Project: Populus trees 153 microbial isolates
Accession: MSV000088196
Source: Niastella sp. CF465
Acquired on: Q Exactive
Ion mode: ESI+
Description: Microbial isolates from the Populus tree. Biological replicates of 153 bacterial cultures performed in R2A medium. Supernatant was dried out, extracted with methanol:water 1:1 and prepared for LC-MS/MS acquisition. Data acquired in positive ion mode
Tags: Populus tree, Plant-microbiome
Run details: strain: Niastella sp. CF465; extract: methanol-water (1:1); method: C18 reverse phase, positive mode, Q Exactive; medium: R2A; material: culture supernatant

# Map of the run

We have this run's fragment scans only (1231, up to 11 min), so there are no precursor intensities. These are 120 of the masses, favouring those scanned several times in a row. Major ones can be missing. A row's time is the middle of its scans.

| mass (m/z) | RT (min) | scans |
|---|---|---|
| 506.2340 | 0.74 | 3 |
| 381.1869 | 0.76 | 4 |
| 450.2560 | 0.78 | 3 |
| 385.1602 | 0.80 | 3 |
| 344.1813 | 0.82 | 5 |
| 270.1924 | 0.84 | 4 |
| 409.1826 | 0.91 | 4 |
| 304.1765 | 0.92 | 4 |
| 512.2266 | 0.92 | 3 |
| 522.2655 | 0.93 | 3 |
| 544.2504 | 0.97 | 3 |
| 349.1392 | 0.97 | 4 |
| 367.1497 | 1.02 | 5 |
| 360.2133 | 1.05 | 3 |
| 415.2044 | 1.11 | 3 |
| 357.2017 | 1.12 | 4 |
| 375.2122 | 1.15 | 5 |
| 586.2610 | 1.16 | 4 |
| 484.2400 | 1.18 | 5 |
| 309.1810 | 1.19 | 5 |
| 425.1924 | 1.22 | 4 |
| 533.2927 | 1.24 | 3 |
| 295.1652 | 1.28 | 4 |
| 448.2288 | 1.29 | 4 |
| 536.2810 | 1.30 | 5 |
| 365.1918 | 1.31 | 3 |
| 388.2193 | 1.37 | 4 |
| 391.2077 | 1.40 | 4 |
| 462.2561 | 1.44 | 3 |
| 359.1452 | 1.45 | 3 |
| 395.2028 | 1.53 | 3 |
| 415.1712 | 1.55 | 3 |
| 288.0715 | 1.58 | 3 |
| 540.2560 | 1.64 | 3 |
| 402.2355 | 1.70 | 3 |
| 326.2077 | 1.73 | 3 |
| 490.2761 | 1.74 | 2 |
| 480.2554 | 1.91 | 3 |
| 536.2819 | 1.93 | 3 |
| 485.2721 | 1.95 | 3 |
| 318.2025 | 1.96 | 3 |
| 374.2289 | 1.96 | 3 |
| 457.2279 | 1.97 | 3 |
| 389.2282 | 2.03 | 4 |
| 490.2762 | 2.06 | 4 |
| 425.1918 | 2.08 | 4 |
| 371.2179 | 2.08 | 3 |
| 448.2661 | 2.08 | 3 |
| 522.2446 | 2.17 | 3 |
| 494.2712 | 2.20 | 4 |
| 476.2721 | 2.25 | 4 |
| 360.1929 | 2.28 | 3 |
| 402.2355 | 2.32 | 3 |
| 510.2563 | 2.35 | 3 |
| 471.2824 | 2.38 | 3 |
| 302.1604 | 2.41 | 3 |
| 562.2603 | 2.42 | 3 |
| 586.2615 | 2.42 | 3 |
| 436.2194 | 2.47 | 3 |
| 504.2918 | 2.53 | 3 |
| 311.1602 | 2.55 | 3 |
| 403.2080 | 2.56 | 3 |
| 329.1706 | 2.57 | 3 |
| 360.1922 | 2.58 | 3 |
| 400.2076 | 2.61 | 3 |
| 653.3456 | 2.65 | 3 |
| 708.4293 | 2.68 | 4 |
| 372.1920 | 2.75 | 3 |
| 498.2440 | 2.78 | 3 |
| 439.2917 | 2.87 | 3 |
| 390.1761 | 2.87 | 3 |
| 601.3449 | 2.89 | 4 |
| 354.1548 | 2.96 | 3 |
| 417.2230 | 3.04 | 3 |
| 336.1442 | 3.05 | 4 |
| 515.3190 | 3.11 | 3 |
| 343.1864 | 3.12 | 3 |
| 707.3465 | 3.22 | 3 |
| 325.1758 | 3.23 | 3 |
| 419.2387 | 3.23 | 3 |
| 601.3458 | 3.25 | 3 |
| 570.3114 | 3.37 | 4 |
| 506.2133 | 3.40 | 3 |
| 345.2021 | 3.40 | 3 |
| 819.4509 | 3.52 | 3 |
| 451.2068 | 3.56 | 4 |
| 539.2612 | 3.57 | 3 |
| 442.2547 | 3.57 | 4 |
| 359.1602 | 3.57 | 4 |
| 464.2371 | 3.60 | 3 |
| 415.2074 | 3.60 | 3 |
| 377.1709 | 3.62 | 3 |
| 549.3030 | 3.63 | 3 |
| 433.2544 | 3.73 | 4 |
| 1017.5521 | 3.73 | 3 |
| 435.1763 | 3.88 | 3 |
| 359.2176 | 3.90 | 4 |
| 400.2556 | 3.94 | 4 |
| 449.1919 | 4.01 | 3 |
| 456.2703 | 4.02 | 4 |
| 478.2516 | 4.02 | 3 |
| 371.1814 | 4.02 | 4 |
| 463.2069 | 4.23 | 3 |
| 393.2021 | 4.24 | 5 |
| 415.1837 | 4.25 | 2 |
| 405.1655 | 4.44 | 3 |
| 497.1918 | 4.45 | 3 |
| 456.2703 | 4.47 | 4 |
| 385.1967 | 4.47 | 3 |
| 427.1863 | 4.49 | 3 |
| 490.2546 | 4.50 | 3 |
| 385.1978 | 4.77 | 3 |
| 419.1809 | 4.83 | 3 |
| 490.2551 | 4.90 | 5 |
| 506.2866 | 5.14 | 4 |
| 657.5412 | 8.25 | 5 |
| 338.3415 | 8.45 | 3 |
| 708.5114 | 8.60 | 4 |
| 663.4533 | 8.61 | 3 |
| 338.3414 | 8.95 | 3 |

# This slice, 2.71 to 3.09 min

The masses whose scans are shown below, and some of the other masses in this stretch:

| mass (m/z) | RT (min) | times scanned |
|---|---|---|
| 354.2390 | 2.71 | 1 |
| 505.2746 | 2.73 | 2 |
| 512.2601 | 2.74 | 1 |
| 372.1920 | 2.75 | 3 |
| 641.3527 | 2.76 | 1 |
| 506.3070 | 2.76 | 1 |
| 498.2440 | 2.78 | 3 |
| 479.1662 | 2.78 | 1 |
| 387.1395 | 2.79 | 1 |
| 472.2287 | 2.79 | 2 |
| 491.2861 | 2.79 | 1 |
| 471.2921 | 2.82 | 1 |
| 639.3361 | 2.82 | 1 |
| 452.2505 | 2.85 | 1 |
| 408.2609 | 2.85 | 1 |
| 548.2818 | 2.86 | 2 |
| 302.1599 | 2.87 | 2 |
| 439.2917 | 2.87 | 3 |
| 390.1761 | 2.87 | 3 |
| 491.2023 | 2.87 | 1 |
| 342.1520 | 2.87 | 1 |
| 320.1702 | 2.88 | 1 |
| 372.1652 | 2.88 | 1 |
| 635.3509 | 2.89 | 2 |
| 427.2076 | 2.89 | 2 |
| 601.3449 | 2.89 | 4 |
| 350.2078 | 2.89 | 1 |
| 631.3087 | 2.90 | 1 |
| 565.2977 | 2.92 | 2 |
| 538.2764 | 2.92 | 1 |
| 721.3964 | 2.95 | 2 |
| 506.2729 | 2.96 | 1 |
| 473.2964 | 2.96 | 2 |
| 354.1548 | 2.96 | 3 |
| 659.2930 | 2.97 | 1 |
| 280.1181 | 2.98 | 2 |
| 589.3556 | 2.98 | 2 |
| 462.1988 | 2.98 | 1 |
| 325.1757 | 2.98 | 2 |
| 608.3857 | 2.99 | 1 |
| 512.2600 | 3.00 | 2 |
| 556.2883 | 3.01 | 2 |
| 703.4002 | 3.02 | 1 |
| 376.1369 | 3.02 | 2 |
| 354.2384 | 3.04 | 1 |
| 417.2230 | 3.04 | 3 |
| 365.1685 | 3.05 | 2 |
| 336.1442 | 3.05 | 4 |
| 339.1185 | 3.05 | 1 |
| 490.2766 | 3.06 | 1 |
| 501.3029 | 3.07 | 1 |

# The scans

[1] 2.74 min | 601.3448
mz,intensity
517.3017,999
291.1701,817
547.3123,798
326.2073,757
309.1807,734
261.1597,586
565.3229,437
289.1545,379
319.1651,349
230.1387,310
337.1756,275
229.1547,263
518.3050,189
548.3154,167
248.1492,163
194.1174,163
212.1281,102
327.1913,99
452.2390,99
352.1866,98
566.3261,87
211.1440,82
C28H49N4O10+; most likely C28H48N4O10 as [M+H]+. No structure assigned.
Peaks:
565.3229 C28H45N4O8+ loss of 2 H2O
547.3123 C28H43N4O7+ loss of 3 H2O
452.2390 C22H34N3O7+ loss of C6H15NO3
352.1866 C17H26N3O5+
337.1756 C17H25N2O5+
327.1913 C16H27N2O5+
326.2073 C16H28N3O4+
319.1651 C17H23N2O4+
309.1807 C16H25N2O4+
291.1701 C16H23N2O3+
289.1545 C16H21N2O3+
261.1597 C15H21N2O2+
248.1492 C11H22NO5+
230.1387 C11H20NO4+
229.1547 C11H21N2O3+
212.1281 C11H18NO3+
211.1440 C11H19N2O2+
194.1174 C11H16NO2+

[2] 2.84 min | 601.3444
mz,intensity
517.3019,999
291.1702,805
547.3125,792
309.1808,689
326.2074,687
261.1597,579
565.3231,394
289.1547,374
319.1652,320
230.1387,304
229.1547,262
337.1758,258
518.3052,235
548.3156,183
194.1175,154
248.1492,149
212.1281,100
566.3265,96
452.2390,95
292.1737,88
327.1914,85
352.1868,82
C28H49N4O10+; most likely C28H48N4O10 as [M+H]+. No structure assigned.
Peaks:
565.3231 C28H45N4O8+ loss of 2 H2O
547.3125 C28H43N4O7+ loss of 3 H2O
452.2390 C22H34N3O7+ loss of C6H15NO3
352.1868 C17H26N3O5+
337.1758 C17H25N2O5+
327.1914 C16H27N2O5+
326.2074 C16H28N3O4+
319.1652 C17H23N2O4+
309.1808 C16H25N2O4+
291.1702 C16H23N2O3+
289.1547 C16H21N2O3+
261.1597 C15H21N2O2+
248.1492 C11H22NO5+
230.1387 C11H20NO4+
229.1547 C11H21N2O3+
212.1281 C11H18NO3+
194.1175 C11H16NO2+

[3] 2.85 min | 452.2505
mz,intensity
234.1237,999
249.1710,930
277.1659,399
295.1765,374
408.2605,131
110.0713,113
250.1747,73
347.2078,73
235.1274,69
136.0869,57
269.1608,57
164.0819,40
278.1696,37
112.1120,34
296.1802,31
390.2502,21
Best ion formula, uncertain: C21H34N5O6+.
Peaks:
408.2605 C20H34N5O4+ loss of CO2
347.2078 C18H27N4O3+ loss of C3H7NO3
295.1765 C14H23N4O3+ loss of C7H11NO3
269.1608 C12H21N4O3+ loss of C9H13NO3
249.1710 C13H21N4O+
234.1237 C12H16N3O2+
136.0869 C7H10N3+
110.0713 C5H8N3+

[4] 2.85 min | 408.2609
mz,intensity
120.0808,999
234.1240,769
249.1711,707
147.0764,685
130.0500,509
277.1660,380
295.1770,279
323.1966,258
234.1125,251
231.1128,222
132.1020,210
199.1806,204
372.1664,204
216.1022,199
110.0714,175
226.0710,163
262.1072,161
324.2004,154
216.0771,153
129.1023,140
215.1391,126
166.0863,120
C20H34N5O4+; most likely C20H33N5O4 as [M+H]+. No structure assigned. This scan alone may not settle the call.
Peaks:
323.1966 C17H27N2O4+ loss of C3H7N3
295.1770 C14H23N4O3+ loss of C6H11NO
277.1660 C14H21N4O2+ loss of C6H13NO2
262.1072 C14H16NO4+ loss of C6H18N4
249.1711 C13H21N4O+ loss of C7H13NO3
234.1240 C12H16N3O2+ loss of C8H18N2O2
234.1125 C13H16NO3+ loss of C7H18N4O
231.1128 C13H15N2O2+ loss of C7H19N3O2
216.1022 C13H14NO2+ loss of C7H20N4O2
216.0771 C11H10N3O2+
215.1391 C10H19N2O3+ loss of C10H15N3O
199.1806 C11H23N2O+
166.0863 C9H12NO2+
147.0764 C5H11N2O3+
132.1020 C6H14NO2+
130.0500 C5H8NO3+
110.0714 C5H8N3+

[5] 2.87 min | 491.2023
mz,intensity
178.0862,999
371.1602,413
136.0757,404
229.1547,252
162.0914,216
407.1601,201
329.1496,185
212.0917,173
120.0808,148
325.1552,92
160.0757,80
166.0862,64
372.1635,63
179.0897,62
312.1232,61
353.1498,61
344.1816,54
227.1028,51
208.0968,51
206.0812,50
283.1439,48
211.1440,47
C24H31N2O9+; most likely C24H30N2O9 as [M+H]+. No structure assigned.
Peaks:
407.1601 C23H23N2O5+
371.1602 C20H23N2O5+ loss of C4H8O4
353.1498 C20H21N2O4+ loss of C4H10O5
329.1496 C18H21N2O4+ loss of C6H10O5
325.1552 C19H21N2O3+ loss of C5H10O6
312.1232 C18H18NO4+ loss of C6H13NO5
283.1439 C17H19N2O2+
229.1547 C11H21N2O3+
227.1028 C10H15N2O4+
212.0917 C10H14NO4+
211.1440 C11H19N2O2+
208.0968 C11H14NO3+
206.0812 C11H12NO3+
178.0862 C10H12NO2+
166.0862 C9H12NO2+
162.0914 C10H12NO+
160.0757 C10H10NO+
136.0757 C8H10NO+

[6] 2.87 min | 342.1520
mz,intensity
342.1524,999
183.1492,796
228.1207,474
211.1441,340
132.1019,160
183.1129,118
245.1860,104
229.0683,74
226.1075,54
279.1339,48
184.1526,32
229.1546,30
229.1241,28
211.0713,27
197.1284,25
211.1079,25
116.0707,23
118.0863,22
Ion formula C14H25NNaO7+; adduct and structure open. This ion alone may not settle the call.

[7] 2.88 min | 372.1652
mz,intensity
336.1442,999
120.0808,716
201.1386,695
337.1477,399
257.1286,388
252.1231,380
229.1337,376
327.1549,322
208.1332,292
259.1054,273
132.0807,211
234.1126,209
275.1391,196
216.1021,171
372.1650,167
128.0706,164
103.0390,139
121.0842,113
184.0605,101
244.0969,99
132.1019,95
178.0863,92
C17H26NO8+; most likely C17H25NO8 as [M+H]+. No structure assigned.
Peaks:
372.1650 C17H26NO8+ (precursor)
336.1442 C17H22NO6+ loss of 2 H2O
259.1054 C11H17NO6+•
252.1231 C13H18NO4+ loss of C4H8O4
244.0969 C14H14NO3+
234.1126 C13H16NO3+ loss of C4H10O5
208.1332 C12H18NO2+ loss of C5H8O6
184.0605 C8H10NO4+ loss of C9H16O4
178.0863 C10H12NO2+ loss of C7H14O6
132.1019 C6H14NO2+
132.0807 C9H10N+
128.0706 C6H10NO2+
103.0390 C4H7O3+

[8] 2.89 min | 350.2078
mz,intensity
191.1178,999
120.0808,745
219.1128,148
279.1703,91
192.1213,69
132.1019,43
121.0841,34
Tentatively Ala-Phe-Leu, CC(C)CC(NC(=O)C(Cc1ccccc1)NC(=O)C(C)N)C(=O)O or a related isomer (C18H27N3O4, [M+H]+).
Peaks:
279.1703 C15H23N2O3+ loss of C3H5NO
219.1128 C12H15N2O2+ loss of C6H13NO2
191.1178 C11H15N2O+ loss of C7H13NO3
132.1019 C6H14NO2+
Chance of each structure for C18H27N3O4 [M+H]+:
Ala-Phe-Leu, CC(C)CC(NC(=O)C(Cc1ccccc1)NC(=O)C(C)N)C(=O)O, p=0.11
Ala-Phe-Ile, CCC(C)C(NC(=O)C(Cc1ccccc1)NC(=O)C(C)N)C(=O)O, p=0.06
none of these, p=0.83

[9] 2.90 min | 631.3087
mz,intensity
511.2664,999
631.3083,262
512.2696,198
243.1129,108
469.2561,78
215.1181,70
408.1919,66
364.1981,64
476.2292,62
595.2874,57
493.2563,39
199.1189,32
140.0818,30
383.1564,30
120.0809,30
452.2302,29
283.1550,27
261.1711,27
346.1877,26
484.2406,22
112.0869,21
Best ion formula, uncertain: C30H43N6O9+.
Peaks:
631.3083 C30H43N6O9+ (precursor)
595.2874 C30H39N6O7+ loss of 2 H2O
476.2292 C25H34NO8+ loss of C5H9N5O
469.2561 C24H33N6O4+ loss of C6H10O5
408.1919 C23H26N3O4+
243.1129 C14H15N2O2+
215.1181 C13H15N2O+

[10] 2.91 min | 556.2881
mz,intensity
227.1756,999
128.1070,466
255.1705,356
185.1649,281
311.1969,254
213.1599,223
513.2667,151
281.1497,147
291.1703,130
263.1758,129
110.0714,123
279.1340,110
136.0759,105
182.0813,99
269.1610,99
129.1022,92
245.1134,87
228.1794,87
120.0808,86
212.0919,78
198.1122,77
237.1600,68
Best ion formula, uncertain: C26H42N3O10+. The call may need more than this one scan.
Peaks:
513.2667 C24H39N3O9+•
311.1969 C16H27N2O4+
291.1703 C16H23N2O3+
281.1497 C14H21N2O4+
279.1340 C14H19N2O4+
263.1758 C15H23N2O2+
255.1705 C13H23N2O3+
245.1134 C10H17N2O5+
237.1600 C13H21N2O2+
227.1756 C12H23N2O2+
213.1599 C11H21N2O2+
212.0919 C10H14NO4+
198.1122 C10H16NO3+
185.1649 C10H21N2O+
182.0813 C9H12NO3+
136.0759 C8H10NO+
128.1070 C7H14NO+
110.0714 C5H8N3+

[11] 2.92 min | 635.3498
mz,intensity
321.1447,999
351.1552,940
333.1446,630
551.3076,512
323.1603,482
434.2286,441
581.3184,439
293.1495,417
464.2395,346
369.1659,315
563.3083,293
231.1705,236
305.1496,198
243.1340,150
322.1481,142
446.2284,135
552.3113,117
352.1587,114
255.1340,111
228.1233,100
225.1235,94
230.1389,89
Precursor loses 3 H2O to 581.3184.

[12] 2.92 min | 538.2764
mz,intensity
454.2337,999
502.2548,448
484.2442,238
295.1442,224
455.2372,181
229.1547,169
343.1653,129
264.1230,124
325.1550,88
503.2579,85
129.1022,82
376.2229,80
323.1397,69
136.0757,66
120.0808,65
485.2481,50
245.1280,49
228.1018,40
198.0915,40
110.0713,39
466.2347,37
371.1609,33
Precursor loses 2 H2O to 502.2548, 3 H2O to 484.2442. Low-mass fragments fit 136.0757 C8H10NO+.

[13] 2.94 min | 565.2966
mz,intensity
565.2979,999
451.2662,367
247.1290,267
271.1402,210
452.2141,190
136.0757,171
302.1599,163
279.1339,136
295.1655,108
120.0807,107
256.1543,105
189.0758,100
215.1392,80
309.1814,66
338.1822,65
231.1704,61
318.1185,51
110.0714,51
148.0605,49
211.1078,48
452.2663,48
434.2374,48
C26H41N6O8+; most likely C26H40N6O8 as [M+H]+. No structure assigned.
Peaks:
565.2979 C26H41N6O8+ (precursor)
452.2141 C20H30N5O7+ loss of C6H11NO
451.2662 C21H35N6O5+ loss of C5H6O3
434.2374 C18H34N4O8+•
318.1185 C13H20NO8+
302.1599 C14H24NO6+
295.1655 C15H23N2O4+
279.1339 C14H19N2O4+
271.1402 C11H19N4O4+
256.1543 C13H22NO4+
247.1290 C10H19N2O5+
231.1704 C11H23N2O3+
215.1392 C10H19N2O3+
211.1078 C10H15N2O3+
189.0758 C8H13O5+
148.0605 C5H10NO4+
136.0757 C8H10NO+
110.0714 C5H8N3+

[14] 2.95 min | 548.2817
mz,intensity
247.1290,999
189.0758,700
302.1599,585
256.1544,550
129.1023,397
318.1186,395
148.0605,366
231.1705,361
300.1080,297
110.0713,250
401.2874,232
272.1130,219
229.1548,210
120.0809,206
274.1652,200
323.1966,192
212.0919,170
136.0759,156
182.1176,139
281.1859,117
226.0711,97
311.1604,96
Formula candidates: C24H42N3O11+, score 0.53. Top candidate: [M+H]+ of C24H41N3O11. Under C24H42N3O11+: assigned ions: 323.1966 C17H27N2O4+, 318.1186 C13H20NO8+, 311.1604 C15H23N2O5+, 302.1599 C14H24NO6+, 300.1080 C13H18NO7+, 281.1859 C15H25N2O3+, 274.1652 C13H24NO5+, 272.1130 C12H18NO6+, 256.1544 C13H22NO4+, 247.1290 C10H19N2O5+, 231.1705 C11H23N2O3+, 229.1548 C11H21N2O3+, 226.0711 C10H12NO5+, 212.0919 C10H14NO4+, 189.0758 C8H13O5+, 182.1176 C10H16NO2+, 148.0605 C5H10NO4+, 136.0759 C8H10NO+, 110.0713 C5H8N3+.

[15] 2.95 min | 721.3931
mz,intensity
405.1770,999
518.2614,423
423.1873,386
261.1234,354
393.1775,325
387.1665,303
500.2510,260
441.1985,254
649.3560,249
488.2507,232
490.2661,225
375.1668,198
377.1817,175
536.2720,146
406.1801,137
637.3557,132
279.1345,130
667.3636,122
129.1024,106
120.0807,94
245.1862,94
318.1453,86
Precursor loses 3 H2O to 667.3636.

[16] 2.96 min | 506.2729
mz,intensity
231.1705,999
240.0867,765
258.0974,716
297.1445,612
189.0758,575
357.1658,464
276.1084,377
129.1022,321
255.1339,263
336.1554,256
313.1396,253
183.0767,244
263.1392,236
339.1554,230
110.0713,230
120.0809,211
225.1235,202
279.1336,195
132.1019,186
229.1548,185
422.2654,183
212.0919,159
Low-mass fragments fit 132.1019 C6H14NO2+, 110.0713 C5H8N3+. Commonly read as 110.0713 (histidine immonium), though other structures fit.

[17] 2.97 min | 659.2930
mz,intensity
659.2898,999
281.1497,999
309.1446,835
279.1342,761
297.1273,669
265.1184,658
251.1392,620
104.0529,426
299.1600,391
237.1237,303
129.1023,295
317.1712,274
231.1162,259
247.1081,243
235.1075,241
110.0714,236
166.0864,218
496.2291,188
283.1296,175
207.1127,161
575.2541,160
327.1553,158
Low-mass fragments fit 110.0714 C5H8N3+. Commonly read as 110.0714 (histidine immonium), though other structures fit.

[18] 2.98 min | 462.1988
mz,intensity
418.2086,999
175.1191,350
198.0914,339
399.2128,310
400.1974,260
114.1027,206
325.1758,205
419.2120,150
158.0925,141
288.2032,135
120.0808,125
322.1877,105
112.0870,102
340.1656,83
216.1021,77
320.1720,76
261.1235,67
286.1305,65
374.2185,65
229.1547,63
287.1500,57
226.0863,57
Precursor loses CO2 to 418.2086. Low-mass fragments fit 158.0925 C6H12N3O2+, 114.1027 C5H12N3+, 112.0870 C5H10N3+. Formula candidates: C21H28N5O7+, score 0.39.

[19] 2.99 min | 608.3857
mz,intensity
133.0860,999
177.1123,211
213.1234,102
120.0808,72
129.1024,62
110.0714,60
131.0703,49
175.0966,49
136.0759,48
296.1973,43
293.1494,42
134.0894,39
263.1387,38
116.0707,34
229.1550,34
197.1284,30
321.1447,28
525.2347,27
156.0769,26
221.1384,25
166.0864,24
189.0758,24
[M+NH4]+ of C26H54O14, probably HO-PEG13-OH, OCCOCCOCCOCCOCCOCCOCCOCCOCCOCCOCCOCCOCCO.
Peaks:
177.1123 C8H17O4+ (piece *CCOCCOCCOCCO)
175.0966 C8H15O4+
133.0860 C6H13O3+ (piece *CCOCCOCCO)
131.0703 C6H11O3+
Chance of each structure for C26H54O14 [M+NH4]+:
HO-PEG13-OH, OCCOCCOCCOCCOCCOCCOCCOCCOCCOCCOCCOCCOCCO, p=0.86
none of these, p=0.14

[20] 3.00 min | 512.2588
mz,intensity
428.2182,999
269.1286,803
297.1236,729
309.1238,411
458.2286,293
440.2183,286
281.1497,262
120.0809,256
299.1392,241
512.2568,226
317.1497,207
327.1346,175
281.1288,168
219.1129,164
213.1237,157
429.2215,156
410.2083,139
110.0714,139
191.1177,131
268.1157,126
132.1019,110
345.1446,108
Best ion formula, uncertain: C24H38N3O9+. This scan alone may not settle the call.
Peaks:
512.2568 C24H38N3O9+ (precursor)
458.2286 C24H32N3O6+ loss of 3 H2O
440.2183 C24H30N3O5+
428.2182 C23H30N3O5+
410.2083 C23H28N3O4+
317.1497 C17H21N2O4+ loss of C7H17NO5
281.1497 C14H21N2O4+
281.1288 C17H17N2O2+
269.1286 C16H17N2O2+
219.1129 C12H15N2O2+
213.1237 C10H17N2O3+
191.1177 C11H15N2O+
132.1019 C6H14NO2+
110.0714 C5H8N3+

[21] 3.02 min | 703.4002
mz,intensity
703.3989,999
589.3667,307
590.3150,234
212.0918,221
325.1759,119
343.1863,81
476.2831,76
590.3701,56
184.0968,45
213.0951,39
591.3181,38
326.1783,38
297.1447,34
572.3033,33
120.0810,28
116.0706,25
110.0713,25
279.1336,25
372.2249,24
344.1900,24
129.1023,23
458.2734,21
Low-mass fragments fit 116.0706 C5H10NO2+, 110.0713 C5H8N3+. Formula candidates: C38H59N2O8S+, score 0.15.

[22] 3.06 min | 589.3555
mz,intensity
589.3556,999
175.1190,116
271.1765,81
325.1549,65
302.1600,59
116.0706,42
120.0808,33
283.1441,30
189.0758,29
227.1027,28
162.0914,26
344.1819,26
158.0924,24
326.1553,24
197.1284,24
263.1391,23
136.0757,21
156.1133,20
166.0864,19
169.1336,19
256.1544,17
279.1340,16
C26H49N6O9+ fits the precursor's mass; [M+H]+ of C26H48N6O9. Structure not assigned.
Peaks:
589.3556 C26H49N6O9+ (precursor)
344.1819 C15H26N3O6+
302.1600 C14H24NO6+
283.1441 C17H19N2O2+
279.1340 C14H19N2O4+
271.1765 C12H23N4O3+
263.1391 C14H19N2O3+
256.1544 C13H22NO4+
227.1027 C10H15N2O4+
197.1284 C10H17N2O2+
189.0758 C8H13O5+
175.1190 C6H15N4O2+
169.1336 C9H17N2O+
166.0864 C9H12NO2+
162.0914 C10H12NO+
158.0924 C6H12N3O2+
156.1133 C7H14N3O+
136.0757 C8H10NO+
116.0706 C5H10NO2+

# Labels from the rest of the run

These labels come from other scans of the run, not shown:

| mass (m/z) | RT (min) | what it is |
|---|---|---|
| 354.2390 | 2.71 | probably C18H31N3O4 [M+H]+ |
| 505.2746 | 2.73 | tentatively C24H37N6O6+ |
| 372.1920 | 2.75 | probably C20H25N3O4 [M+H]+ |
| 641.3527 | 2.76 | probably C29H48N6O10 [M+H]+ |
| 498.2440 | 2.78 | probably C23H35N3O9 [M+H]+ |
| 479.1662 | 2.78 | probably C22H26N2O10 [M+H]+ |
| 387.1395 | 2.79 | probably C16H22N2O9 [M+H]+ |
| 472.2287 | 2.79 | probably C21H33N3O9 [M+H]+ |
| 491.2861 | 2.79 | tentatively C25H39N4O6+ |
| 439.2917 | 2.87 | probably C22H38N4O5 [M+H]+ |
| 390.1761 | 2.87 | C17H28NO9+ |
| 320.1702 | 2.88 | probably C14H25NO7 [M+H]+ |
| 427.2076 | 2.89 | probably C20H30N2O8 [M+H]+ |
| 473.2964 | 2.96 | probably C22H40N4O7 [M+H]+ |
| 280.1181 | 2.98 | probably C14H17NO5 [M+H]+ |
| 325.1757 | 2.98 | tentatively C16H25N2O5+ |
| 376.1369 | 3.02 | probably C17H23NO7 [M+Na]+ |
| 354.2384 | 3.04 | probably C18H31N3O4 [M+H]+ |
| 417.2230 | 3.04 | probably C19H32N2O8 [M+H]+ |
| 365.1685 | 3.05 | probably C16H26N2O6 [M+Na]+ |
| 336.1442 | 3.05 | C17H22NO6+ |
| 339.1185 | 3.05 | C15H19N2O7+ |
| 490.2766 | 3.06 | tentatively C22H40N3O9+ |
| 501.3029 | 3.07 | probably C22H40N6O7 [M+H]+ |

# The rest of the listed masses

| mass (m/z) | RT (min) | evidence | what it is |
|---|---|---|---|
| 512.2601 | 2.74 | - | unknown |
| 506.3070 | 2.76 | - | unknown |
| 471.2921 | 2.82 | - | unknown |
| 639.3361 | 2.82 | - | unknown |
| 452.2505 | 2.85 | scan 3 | tentatively C21H34N5O6+ |
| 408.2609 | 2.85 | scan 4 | probably C20H33N5O4 [M+H]+ |
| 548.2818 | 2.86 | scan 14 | unknown |
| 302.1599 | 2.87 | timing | probably [M+H-H2O]+ of the molecule that gives 320.1702 (C14H25NO7) |
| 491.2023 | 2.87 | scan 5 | probably C24H30N2O9 [M+H]+ |
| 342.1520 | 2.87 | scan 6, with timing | probably [M+Na]+ of the molecule that gives 320.1702 (C14H25NO7) |
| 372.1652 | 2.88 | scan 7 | probably C17H25NO8 [M+H]+ |
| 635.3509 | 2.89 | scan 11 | unknown |
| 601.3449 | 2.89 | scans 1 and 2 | probably C28H48N4O10 [M+H]+ |
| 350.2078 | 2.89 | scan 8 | tentatively Ala-Phe-Leu or an isomer, C18H27N3O4 [M+H]+ |
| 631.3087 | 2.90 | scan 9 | tentatively C30H43N6O9+ |
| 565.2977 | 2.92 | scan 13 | probably C26H40N6O8 [M+H]+ |
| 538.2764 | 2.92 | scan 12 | unknown |
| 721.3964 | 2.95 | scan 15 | unknown |
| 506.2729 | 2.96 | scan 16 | unknown |
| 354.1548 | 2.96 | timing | probably [M+H]+ of the molecule that gives 376.1369 (C17H23NO7) |
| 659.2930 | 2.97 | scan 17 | unknown |
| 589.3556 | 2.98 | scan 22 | probably C26H48N6O9 [M+H]+ |
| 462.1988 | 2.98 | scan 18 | unknown |
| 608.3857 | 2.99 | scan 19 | likely HO-PEG13-OH, C26H54O14 [M+NH4]+, usually a lab contaminant |
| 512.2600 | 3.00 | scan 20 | tentatively C24H38N3O9+ |
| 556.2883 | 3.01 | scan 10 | tentatively C26H42N3O10+ |
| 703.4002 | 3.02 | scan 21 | unknown |

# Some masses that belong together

- At 2.88 min, 3 masses probably come from one molecule, C14H25NO7: 320.1702 [M+H]+, 342.1520 [M+Na]+ and 302.1599 [M+H-H2O]+.
- At 3.02 min, 2 masses probably come from one molecule, C17H23NO7: 376.1369 [M+Na]+ and 354.1548 [M+H]+.